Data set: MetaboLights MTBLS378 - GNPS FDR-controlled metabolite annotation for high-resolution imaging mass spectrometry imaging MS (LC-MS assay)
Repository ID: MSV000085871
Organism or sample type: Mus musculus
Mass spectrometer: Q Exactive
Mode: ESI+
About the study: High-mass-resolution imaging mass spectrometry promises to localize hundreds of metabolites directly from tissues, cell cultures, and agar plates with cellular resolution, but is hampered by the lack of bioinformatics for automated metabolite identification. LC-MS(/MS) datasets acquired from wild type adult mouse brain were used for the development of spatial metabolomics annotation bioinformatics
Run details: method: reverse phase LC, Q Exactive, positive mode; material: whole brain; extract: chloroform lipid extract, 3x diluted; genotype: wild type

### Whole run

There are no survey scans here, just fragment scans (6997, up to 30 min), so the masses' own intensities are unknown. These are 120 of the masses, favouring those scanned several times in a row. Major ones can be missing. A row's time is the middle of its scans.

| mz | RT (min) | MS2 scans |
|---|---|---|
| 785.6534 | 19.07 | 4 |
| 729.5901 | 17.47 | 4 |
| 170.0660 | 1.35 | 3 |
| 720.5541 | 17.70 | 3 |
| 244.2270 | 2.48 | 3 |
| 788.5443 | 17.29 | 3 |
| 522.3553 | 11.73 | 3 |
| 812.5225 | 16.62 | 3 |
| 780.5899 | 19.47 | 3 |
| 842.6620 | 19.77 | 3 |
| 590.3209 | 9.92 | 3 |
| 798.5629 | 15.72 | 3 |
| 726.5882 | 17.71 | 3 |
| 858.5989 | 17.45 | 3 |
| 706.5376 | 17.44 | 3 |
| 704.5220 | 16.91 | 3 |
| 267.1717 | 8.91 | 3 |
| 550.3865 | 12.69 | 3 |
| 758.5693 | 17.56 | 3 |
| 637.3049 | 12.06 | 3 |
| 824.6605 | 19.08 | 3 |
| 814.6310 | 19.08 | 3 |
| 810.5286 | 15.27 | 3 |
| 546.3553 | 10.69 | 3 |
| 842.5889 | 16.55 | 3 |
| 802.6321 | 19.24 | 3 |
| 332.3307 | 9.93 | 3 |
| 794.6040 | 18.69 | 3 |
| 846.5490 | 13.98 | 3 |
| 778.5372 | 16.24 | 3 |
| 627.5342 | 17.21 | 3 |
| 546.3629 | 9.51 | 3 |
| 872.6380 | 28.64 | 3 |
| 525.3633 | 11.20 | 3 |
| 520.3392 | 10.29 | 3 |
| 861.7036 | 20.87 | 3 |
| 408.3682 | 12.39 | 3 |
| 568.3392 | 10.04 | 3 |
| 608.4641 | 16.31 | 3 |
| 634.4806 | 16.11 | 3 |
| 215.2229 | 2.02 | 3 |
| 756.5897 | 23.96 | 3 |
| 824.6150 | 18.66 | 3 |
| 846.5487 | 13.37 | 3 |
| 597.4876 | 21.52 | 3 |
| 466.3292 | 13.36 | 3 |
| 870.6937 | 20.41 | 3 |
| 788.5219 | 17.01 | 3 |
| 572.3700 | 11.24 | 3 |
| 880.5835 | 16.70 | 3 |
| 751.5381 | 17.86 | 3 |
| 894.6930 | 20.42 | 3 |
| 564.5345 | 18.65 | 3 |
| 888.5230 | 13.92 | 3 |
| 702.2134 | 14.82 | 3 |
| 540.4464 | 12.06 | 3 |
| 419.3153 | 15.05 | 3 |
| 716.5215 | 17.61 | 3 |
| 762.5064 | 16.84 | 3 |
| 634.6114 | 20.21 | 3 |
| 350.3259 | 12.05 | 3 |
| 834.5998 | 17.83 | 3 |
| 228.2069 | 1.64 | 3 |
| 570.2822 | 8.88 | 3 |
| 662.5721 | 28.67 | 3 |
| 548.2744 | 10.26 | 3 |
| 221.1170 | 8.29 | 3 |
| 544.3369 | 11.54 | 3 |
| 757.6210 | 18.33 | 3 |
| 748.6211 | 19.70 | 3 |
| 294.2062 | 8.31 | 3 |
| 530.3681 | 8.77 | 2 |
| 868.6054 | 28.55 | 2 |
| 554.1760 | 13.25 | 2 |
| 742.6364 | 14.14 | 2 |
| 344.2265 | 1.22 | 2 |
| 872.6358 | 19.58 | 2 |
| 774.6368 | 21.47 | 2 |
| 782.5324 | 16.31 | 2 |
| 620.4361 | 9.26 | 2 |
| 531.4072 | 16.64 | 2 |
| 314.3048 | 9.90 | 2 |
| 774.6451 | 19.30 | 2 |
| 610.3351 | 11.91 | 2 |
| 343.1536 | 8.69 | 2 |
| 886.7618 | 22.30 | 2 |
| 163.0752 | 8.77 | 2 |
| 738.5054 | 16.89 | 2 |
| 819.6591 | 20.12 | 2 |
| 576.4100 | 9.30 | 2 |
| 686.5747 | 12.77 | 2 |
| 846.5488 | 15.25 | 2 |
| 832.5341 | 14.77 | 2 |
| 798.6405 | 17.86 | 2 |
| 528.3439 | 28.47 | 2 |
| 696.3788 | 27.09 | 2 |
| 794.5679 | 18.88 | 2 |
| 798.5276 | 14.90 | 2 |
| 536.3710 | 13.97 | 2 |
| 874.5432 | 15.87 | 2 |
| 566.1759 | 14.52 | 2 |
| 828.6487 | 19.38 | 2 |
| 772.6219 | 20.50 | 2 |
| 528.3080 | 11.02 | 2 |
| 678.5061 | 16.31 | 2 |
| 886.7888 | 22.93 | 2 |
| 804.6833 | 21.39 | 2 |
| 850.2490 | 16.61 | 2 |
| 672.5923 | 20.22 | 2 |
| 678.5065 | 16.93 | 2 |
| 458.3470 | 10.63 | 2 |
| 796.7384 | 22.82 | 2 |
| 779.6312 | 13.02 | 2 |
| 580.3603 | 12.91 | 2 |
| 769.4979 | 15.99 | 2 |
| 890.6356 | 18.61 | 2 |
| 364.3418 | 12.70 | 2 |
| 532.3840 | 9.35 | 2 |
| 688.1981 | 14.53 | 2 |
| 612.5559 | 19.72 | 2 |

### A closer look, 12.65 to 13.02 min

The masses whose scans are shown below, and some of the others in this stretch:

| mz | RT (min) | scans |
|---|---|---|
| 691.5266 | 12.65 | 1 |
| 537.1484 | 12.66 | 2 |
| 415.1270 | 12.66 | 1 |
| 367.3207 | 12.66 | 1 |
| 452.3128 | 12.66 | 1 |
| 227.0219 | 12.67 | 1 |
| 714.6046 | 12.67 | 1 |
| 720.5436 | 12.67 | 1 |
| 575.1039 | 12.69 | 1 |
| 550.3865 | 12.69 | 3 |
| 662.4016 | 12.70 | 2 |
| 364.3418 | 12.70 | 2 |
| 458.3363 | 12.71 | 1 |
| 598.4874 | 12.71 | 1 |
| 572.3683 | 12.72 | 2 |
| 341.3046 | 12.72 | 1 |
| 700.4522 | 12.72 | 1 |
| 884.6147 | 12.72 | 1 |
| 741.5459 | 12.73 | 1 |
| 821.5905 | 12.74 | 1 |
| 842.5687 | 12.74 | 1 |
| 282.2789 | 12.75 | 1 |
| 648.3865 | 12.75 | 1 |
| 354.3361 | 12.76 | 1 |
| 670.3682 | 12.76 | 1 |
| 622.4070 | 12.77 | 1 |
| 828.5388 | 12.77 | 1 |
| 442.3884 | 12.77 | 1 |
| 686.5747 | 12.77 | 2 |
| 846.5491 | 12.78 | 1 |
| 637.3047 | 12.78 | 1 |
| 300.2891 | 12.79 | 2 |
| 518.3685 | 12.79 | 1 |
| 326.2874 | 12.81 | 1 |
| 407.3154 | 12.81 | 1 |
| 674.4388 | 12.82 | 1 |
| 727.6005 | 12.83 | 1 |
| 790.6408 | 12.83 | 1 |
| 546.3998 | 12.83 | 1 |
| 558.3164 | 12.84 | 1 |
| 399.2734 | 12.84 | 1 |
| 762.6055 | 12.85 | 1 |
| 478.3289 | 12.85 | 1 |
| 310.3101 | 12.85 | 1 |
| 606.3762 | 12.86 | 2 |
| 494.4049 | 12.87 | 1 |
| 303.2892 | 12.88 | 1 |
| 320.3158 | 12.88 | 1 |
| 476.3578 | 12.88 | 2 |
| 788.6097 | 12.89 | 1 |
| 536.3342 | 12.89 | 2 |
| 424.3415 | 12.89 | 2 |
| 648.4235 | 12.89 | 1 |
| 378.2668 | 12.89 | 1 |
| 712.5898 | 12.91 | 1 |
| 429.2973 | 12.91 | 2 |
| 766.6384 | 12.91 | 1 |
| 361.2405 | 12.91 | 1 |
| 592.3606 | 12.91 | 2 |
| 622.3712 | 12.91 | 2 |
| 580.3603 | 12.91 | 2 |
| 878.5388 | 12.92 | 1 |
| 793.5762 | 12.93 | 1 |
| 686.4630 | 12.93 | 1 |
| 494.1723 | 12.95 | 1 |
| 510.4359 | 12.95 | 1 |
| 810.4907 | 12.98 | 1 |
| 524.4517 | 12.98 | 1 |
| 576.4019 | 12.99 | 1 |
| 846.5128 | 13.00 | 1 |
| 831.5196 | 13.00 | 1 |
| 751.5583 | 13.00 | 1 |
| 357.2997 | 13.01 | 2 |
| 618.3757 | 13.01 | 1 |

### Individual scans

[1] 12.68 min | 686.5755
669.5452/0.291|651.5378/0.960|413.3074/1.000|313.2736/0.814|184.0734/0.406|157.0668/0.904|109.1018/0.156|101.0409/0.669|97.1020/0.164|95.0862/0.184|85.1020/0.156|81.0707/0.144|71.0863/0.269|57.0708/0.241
By mass alone: 109.1018 C8H13+, 97.1020 C7H13+, 95.0862 C7H11+, 85.1020 C6H13+, 81.0707 C6H9+, 71.0863 C5H11+.

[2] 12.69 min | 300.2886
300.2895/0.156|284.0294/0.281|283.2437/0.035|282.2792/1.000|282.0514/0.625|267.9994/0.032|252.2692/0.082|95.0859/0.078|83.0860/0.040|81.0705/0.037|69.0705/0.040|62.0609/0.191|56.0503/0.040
[M+H]+ of C18H37NO2; a weak lead is Palmitoylethanolamide, CCCCCCCCCCCCCCCC(=O)NCCO or something close to it.
Structure candidates for C18H37NO2 [M+H]+, most likely first: Palmitoylethanolamide, CCCCCCCCCCCCCCCC(=O)NCCO 8%; something else 92%
Fragment ions: m/z 62.0609 C2H8NO+; m/z 95.0859 C7H11+; m/z 252.2692 C17H34N+ (loss of CH4O2); m/z 282.2792 C18H36NO+ (loss of H2O); m/z 300.2895 precursor

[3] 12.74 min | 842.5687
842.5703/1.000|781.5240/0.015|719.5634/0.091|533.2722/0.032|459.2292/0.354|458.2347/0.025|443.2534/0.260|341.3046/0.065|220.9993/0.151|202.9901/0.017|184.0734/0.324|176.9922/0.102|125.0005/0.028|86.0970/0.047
Precursor ion composition C49H81NO8P+; no structure assigned.
Fragment ions: m/z 86.0970 C5H12N+; m/z 125.0005 C2H6O4P+; m/z 458.2347 C29H32NO4+; m/z 719.5634 C47H75O5+ (loss of C2H6NO3P); m/z 842.5703 precursor

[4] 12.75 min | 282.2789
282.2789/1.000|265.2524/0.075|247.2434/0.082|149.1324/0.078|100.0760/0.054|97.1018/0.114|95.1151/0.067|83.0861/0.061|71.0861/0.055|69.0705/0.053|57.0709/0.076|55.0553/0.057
The ion is C18H36NO+.
Fragment ions: m/z 55.0553 C4H7+; m/z 57.0709 C4H9+; m/z 69.0705 C5H9+; m/z 71.0861 C5H11+; m/z 83.0861 C6H11+ (loss of C12H25NO); m/z 97.1018 C7H13+ (loss of C11H23NO); m/z 100.0760 C5H10NO+ (loss of C13H26); m/z 149.1324 C11H17+; m/z 247.2434 C18H31+ (loss of H2O + NH3); m/z 282.2789 precursor

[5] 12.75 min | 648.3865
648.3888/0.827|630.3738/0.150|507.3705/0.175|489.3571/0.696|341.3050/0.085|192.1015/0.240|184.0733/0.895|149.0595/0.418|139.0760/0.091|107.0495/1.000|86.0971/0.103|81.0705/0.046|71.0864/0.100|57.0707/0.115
Best ion formula, uncertain: C32H59NO10P+.
Fragment ions: m/z 57.0707 C4H9+; m/z 71.0864 C5H11+; m/z 81.0705 C6H9+; m/z 86.0971 C5H12N+; m/z 107.0495 C7H7O+; m/z 139.0760 C8H11O2+; m/z 149.0595 C9H9O2+; m/z 341.3050 C21H41O3+; m/z 507.3705 C30H51O6+ (loss of C2H8NO4P); m/z 648.3888 precursor

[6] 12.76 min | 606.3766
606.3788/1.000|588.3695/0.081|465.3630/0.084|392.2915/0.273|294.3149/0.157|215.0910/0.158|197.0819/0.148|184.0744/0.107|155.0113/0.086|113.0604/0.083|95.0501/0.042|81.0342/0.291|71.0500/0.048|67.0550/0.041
Precursor loses H2O to 588.3695. By mass alone: 113.0604 C6H9O2+, 95.0501 C6H7O+, 81.0342 C5H5O+, 71.0500 C4H7O+, 67.0550 C5H7+.

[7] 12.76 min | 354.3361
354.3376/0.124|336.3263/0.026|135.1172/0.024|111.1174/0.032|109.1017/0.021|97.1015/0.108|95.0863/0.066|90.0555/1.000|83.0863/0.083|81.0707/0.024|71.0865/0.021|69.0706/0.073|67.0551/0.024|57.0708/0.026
Ion C22H44NO2+, likely [M+H]+ of C22H43NO2; structure open. Class: Carboxylic acids and derivatives.
Fragment ions: m/z 69.0706 C5H9+; m/z 83.0863 C6H11+; m/z 90.0555 C3H8NO2+; m/z 95.0863 C7H11+; m/z 97.1015 C7H13+; m/z 354.3376 precursor

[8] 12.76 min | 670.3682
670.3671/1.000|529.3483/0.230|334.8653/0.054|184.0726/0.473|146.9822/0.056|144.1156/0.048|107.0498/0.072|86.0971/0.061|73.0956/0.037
By mass alone: 107.0498 C7H7O+, 86.0971 C5H12N+.

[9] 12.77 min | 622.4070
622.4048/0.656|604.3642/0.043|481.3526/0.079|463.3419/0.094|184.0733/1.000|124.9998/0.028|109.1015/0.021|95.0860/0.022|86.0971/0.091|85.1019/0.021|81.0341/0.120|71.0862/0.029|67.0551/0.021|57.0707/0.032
Formula candidates: C31H61NO9P+ 0.71. If right, neutral C31H60NO9P, [M+H]+. If C31H61NO9P+: fragment formulas: 481.3526 C28H49O6+, 463.3419 C28H47O5+, 86.0971 C5H12N+, 81.0341 C5H5O+.

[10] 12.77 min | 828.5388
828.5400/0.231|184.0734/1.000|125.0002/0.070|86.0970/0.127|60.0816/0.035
Likely the lipid PC 36:5;O3 (C44H78NO11P, [M+H]+).
Fragment ions: m/z 86.0970 C5H12N+; m/z 125.0002 C2H6O4P+; m/z 828.5400 precursor

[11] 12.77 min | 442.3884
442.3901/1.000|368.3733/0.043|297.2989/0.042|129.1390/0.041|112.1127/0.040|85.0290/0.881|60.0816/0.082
acylcarnitine; CAR 19:0; C26H51NO4; [M+H]+. The spectrum gives chain length, not branching or attachment site.
Fragment ions: m/z 60.0816 C3H10N+; m/z 85.0290 C4H5O2+; m/z 112.1127 C7H14N+; m/z 442.3901 precursor

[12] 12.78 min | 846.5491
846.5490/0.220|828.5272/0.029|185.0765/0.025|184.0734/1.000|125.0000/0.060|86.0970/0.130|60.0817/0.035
Tentatively the lipid PC 36:4;O4 (C44H80NO12P, [M+H]+).
Fragment ions: m/z 86.0970 C5H12N+; m/z 125.0000 C2H6O4P+; m/z 846.5490 precursor

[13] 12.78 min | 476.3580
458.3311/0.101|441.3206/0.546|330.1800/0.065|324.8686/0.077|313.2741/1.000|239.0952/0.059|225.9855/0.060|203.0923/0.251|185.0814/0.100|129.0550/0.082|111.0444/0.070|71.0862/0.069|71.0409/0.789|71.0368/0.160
Best ion formula, uncertain: C25H50NO7+.
Fragment ions: m/z 71.0862 C5H11+; m/z 111.0444 C6H7O2+; m/z 129.0550 C6H9O3+; m/z 185.0814 C9H13O4+; m/z 203.0923 C9H15O5+; m/z 313.2741 C19H37O3+ (loss of C6H13NO4)

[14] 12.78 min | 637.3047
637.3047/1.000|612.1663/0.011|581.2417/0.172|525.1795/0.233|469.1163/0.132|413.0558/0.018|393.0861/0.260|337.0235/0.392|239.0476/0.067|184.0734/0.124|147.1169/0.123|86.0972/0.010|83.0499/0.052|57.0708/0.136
By mass alone: 147.1169 C11H15+, 83.0499 C5H7O+, 57.0708 C4H9+.

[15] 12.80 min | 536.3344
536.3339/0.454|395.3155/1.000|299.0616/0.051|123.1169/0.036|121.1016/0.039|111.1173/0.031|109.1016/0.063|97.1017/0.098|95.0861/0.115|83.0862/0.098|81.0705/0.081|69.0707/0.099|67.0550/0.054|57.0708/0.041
The ion is C26H51NO8P+. Class: Glycerophospholipids.
Fragment ions: m/z 57.0708 C4H9+; m/z 67.0550 C5H7+; m/z 69.0707 C5H9+; m/z 81.0705 C6H9+; m/z 83.0862 C6H11+; m/z 95.0861 C7H11+; m/z 97.1017 C7H13+; m/z 109.1016 C8H13+; m/z 395.3155 C24H43O4+ (loss of C2H8NO4P); m/z 536.3339 precursor

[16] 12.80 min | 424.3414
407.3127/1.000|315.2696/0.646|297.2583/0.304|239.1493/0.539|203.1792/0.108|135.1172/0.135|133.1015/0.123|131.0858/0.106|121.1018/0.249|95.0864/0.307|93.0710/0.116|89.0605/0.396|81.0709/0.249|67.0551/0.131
Best ion formula, uncertain: C25H46NO4+.
Fragment ions: m/z 67.0551 C5H7+; m/z 81.0709 C6H9+; m/z 93.0710 C7H9+; m/z 95.0864 C7H11+; m/z 121.1018 C9H13+; m/z 131.0858 C10H11+; m/z 133.1015 C10H13+; m/z 135.1172 C10H15+; m/z 297.2583 C22H33+; m/z 315.2696 C22H35O+

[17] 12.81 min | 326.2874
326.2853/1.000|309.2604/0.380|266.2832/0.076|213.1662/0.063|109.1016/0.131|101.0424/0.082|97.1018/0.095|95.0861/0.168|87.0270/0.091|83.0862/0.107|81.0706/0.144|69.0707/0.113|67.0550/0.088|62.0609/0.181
By mass alone: 109.1016 C8H13+, 97.1018 C7H13+, 95.0861 C7H11+, 83.0862 C6H11+, 81.0706 C6H9+, 69.0707 C5H9+, 67.0550 C5H7+, 62.0609 C2H8NO+.

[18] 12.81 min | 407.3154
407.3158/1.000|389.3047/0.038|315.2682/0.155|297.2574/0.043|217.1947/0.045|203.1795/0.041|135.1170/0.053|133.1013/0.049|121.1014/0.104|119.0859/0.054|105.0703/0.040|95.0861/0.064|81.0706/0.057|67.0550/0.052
The ion is C25H43O4+.
Fragment ions: m/z 67.0550 C5H7+; m/z 81.0706 C6H9+; m/z 95.0861 C7H11+; m/z 105.0703 C8H9+; m/z 119.0859 C9H11+; m/z 121.1014 C9H13+; m/z 133.1013 C10H13+; m/z 135.1170 C10H15+; m/z 203.1795 C15H23+; m/z 315.2682 C22H35O+ (loss of C3H8O3); m/z 407.3158 precursor

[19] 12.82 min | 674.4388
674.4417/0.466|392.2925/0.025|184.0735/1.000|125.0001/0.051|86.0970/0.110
Best ion formula, uncertain: C35H65NO9P+. Class: Glycerophospholipids.
Fragment ions: m/z 86.0970 C5H12N+; m/z 125.0001 C2H6O4P+; m/z 674.4417 precursor

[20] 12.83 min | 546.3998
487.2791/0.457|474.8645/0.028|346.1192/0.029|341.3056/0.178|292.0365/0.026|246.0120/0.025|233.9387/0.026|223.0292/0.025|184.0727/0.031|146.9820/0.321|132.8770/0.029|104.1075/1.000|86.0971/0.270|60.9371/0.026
Best ion formula, uncertain: C29H56NO8+. This spectrum alone may not be enough to confirm it.
Fragment ions: m/z 341.3056 C21H41O3+

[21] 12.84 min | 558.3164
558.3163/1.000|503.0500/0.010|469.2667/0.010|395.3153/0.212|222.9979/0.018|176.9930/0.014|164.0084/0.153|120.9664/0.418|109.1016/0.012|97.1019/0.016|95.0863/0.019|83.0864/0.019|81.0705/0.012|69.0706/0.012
The ion is C26H50NNaO8P+.

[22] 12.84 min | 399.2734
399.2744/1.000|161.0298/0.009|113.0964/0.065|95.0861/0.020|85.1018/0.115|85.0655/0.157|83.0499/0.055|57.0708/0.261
Best ion formula, uncertain: C22H39O6+.
Structure candidates for C22H40O7 [M+H-H2O]+, most likely first: CCCCCCC(=O)OCC(CO)(COC(=O)CCCC)COC(=O)CCCC (in silico) 11%; something else 89%
Fragment ions: m/z 57.0708 C4H9+; m/z 83.0499 C5H7O+; m/z 85.0655 C5H9O+; m/z 85.1018 C6H13+; m/z 95.0861 C7H11+; m/z 113.0964 C7H13O+; m/z 399.2744 precursor

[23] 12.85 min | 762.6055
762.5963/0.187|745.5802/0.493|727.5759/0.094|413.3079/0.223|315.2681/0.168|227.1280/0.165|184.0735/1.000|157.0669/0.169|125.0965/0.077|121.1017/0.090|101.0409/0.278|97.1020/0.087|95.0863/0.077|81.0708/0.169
Precursor loses NH3 to 745.5802. By mass alone: 125.0965 C8H13O+, 121.1017 C9H13+, 97.1020 C7H13+, 95.0863 C7H11+, 81.0708 C6H9+.

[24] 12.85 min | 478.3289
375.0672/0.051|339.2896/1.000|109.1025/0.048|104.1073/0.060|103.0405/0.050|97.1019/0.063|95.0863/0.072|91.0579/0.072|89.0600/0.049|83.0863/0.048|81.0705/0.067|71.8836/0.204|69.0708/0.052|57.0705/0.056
Tentatively the lipid LPC 16:0 (C24H50NO7P, [M+H-H2O]+). Another ion of the same compound would help confirm this.
Fragment ions: m/z 57.0705 C4H9+; m/z 69.0708 C5H9+; m/z 81.0705 C6H9+; m/z 83.0863 C6H11+; m/z 95.0863 C7H11+; m/z 97.1019 C7H13+; m/z 104.1073 C5H14NO+; m/z 109.1025 C8H13+; m/z 339.2896 C21H39O3+ (loss of C3H10NO3P)

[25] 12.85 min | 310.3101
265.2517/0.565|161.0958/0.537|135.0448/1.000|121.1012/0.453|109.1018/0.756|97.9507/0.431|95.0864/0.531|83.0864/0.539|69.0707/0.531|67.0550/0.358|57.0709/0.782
Best ion formula, uncertain: C20H40NO+.
Fragment ions: m/z 57.0709 C4H9+; m/z 67.0550 C5H7+; m/z 69.0707 C5H9+; m/z 83.0864 C6H11+; m/z 95.0864 C7H11+; m/z 109.1018 C8H13+; m/z 121.1012 C9H13+

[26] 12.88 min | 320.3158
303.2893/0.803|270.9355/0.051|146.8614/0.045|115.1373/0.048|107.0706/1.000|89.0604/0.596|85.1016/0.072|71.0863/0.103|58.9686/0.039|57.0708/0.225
[M+NH4]+ of C18H38O3; a weak lead is 2-(2-tetradecoxyethoxy)ethanol, CCCCCCCCCCCCCCOCCOCCO or something close to it.
Fragment ions: m/z 57.0708 C4H9+; m/z 71.0863 C5H11+; m/z 85.1016 C6H13+; m/z 107.0706 C4H11O3+; m/z 303.2893 C18H39O3+ (loss of NH3)

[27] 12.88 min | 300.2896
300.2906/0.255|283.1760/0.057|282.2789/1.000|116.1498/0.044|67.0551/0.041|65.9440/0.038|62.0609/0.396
The ion is C18H38NO2+.

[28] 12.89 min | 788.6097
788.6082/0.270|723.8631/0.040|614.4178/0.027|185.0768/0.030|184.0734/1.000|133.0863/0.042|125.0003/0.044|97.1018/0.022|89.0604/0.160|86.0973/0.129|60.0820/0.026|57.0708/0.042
By mass alone: 89.0604 C4H9O2+, 86.0973 C5H12N+.

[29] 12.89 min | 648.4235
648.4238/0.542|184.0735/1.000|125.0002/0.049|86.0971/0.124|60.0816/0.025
Best ion formula, uncertain: C33H63NO9P+.
Fragment ions: m/z 86.0971 C5H12N+; m/z 125.0002 C2H6O4P+; m/z 648.4238 precursor

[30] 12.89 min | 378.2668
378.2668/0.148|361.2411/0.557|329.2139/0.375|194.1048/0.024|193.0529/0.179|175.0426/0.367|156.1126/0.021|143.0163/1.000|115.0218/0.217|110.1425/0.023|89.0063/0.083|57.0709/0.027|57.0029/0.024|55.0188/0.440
[M+NH4]+ of C19H36O4S; a weak lead is methyl 3-(3-dodecoxy-3-oxopropyl)sulfanylpropanoate, CCCCCCCCCCCCOC(=O)CCSCCC(=O)OC or something close to it.
Fragment ions: m/z 55.0188 C3H3O+; m/z 89.0063 C3H5OS+; m/z 115.0218 C5H7OS+; m/z 143.0163 C6H7O2S+; m/z 175.0426 C7H11O3S+; m/z 361.2411 C19H37O4S+ (loss of NH3); m/z 378.2668 precursor

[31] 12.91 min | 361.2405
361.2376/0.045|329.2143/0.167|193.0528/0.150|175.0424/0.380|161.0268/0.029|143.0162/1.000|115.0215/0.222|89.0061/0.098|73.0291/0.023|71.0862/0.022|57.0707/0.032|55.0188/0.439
Comes out with scan 30, and together they fit one molecule, C19H36O4S, as [M+NH4]+ there and [M+H]+ here. [M+H]+ of C19H36O4S; a weak lead is methyl 3-(3-dodecoxy-3-oxopropyl)sulfanylpropanoate, CCCCCCCCCCCCOC(=O)CCSCCC(=O)OC or something close to it. Class: Carboxylic acids and derivatives.
Fragment ions: m/z 55.0188 C3H3O+; m/z 89.0061 C3H5OS+; m/z 115.0215 C5H7OS+; m/z 143.0162 C6H7O2S+; m/z 175.0424 C7H11O3S+ (loss of C12H26O); m/z 193.0528 C7H13O4S+ (loss of C12H24)

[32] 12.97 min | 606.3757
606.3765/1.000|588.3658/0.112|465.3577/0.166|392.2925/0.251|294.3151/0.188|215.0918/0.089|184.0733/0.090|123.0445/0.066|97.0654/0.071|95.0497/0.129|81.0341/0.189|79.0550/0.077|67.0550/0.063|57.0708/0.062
Precursor loses C2H8NO4P to 465.3577. By mass alone: 123.0445 C7H7O2+, 97.0654 C6H9O+, 95.0497 C6H7O+, 81.0341 C5H5O+, 79.0550 C6H7+, 67.0550 C5H7+, 57.0708 C4H9+.

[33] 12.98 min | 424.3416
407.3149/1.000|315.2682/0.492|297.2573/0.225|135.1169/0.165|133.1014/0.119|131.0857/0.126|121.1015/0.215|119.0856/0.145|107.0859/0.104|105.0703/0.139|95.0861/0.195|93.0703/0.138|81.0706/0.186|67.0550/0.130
The ion is C25H46NO4+.
Fragment ions: m/z 67.0550 C5H7+; m/z 81.0706 C6H9+; m/z 93.0703 C7H9+; m/z 95.0861 C7H11+; m/z 105.0703 C8H9+; m/z 107.0859 C8H11+; m/z 119.0856 C9H11+; m/z 121.1015 C9H13+; m/z 131.0857 C10H11+; m/z 133.1014 C10H13+; m/z 135.1169 C10H15+; m/z 315.2682 C22H35O+

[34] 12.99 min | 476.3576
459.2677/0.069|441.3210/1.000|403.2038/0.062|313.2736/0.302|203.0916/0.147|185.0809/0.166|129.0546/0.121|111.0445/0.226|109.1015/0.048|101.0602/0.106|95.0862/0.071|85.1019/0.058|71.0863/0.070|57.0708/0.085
The ion is C25H50NO7+.

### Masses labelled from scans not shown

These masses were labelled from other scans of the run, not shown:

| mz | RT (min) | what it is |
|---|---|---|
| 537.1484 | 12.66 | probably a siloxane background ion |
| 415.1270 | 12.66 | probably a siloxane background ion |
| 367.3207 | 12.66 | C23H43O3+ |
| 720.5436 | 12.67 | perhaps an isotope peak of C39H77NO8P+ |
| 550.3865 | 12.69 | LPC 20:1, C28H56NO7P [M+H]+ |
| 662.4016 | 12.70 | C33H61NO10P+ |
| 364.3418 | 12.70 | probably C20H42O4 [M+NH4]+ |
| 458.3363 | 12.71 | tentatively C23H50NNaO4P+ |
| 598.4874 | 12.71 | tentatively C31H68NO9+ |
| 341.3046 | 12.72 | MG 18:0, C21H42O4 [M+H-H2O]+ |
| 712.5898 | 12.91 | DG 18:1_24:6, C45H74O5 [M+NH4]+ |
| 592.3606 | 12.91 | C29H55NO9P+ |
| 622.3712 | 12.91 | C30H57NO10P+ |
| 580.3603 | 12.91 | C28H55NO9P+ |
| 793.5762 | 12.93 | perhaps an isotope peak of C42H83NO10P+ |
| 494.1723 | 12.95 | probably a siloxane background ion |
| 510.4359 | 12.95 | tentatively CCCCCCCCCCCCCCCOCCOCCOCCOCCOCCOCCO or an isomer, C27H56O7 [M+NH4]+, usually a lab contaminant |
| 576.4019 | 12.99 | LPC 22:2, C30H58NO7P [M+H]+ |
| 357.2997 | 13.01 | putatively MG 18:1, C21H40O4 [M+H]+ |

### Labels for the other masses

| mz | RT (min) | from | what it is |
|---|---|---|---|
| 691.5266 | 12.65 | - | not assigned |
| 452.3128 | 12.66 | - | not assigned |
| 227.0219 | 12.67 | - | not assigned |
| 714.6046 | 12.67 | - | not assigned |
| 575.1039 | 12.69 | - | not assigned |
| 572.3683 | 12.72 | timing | probably [M+Na]+ of the molecule that gives 550.3865 (LPC 20:1) |
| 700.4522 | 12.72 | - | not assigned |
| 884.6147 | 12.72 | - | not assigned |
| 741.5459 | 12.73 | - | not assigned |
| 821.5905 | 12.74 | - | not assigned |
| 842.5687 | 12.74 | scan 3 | C49H81NO8P+ |
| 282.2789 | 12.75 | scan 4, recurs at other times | C18H36NO+ (perhaps background, or a peak's tail) |
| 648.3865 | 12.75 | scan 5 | tentatively C32H59NO10P+ |
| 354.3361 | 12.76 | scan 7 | probably C22H43NO2 [M+H]+ |
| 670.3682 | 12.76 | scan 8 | not assigned |
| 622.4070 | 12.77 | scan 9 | not assigned |
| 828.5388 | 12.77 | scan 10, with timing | likely PC 36:5;O3, C44H78NO11P [M+H]+, though it may just be [M+H-H2O]+ of the molecule that gives 846.5491 (tentatively PC 36:4;O4) |
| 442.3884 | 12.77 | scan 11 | CAR 19:0, C26H51NO4 [M+H]+ |
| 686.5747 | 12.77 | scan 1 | not assigned |
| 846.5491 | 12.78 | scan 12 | tentatively PC 36:4;O4, C44H80NO12P [M+H]+ |
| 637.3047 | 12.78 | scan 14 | not assigned |
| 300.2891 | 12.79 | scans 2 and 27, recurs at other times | tentatively Palmitoylethanolamide or an isomer, C18H37NO2 [M+H]+ (perhaps background, or a peak's tail) |
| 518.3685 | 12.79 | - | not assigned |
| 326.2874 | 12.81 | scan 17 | not assigned |
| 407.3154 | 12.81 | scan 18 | C25H43O4+ |
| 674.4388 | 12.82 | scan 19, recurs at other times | tentatively C35H65NO9P+ (perhaps background, or a peak's tail) |
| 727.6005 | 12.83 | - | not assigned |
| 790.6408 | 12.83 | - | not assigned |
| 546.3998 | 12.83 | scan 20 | tentatively C29H56NO8+ |
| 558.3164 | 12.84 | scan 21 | probably C26H50NNaO8P+ |
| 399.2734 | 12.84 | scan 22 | tentatively C22H39O6+ |
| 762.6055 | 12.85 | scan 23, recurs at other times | not assigned (perhaps background, or a peak's tail) |
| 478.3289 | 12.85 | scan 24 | tentatively LPC 16:0, C24H50NO7P [M+H-H2O]+ |
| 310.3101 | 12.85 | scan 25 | tentatively C20H40NO+ |
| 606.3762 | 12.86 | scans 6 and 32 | not assigned |
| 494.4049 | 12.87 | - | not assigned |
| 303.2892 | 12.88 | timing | probably [M+H]+ of the molecule that gives 320.3158 (tentatively 2-(2-tetradecoxyethoxy)ethanol or an isomer), usually a lab contaminant |
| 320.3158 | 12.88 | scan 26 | tentatively 2-(2-tetradecoxyethoxy)ethanol or an isomer, C18H38O3 [M+NH4]+, usually a lab contaminant |
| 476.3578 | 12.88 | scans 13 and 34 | tentatively C25H50NO7+ |
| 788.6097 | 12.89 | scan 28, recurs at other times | not assigned (perhaps background, or a peak's tail) |
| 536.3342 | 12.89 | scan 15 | C26H51NO8P+ |
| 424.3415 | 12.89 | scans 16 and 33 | tentatively C25H46NO4+ |
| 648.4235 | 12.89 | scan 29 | tentatively C33H63NO9P+ |
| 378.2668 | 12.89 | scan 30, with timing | probably [M+NH4]+ of the molecule that gives 361.2405 (C19H36O4S), usually a lab contaminant |
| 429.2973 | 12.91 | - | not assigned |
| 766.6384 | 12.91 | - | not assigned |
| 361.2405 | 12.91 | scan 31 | tentatively methyl 3-(3-dodecoxy-3-oxopropyl)sulfanylpropanoate or an isomer, C19H36O4S [M+H]+, usually a lab contaminant |
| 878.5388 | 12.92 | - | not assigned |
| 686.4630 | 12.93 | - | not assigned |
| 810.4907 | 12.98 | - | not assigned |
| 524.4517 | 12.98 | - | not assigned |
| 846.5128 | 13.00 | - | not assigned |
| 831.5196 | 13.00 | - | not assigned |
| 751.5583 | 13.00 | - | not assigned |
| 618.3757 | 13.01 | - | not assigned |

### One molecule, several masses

- At 12.69 min, 2 masses probably come from one molecule, LPC 20:1 (C28H56NO7P): 550.3865 [M+H]+ and 572.3683 [M+Na]+.
- At 12.88 min, 2 masses probably come from one molecule, tentatively 2-(2-tetradecoxyethoxy)ethanol or an isomer (C18H38O3), usually a lab contaminant: 320.3158 [M+NH4]+ and 303.2892 [M+H]+.
- At 12.91 min, 2 masses probably come from one molecule, tentatively methyl 3-(3-dodecoxy-3-oxopropyl)sulfanylpropanoate or an isomer (C19H36O4S), usually a lab contaminant: 361.2405 [M+H]+ and 378.2668 [M+NH4]+.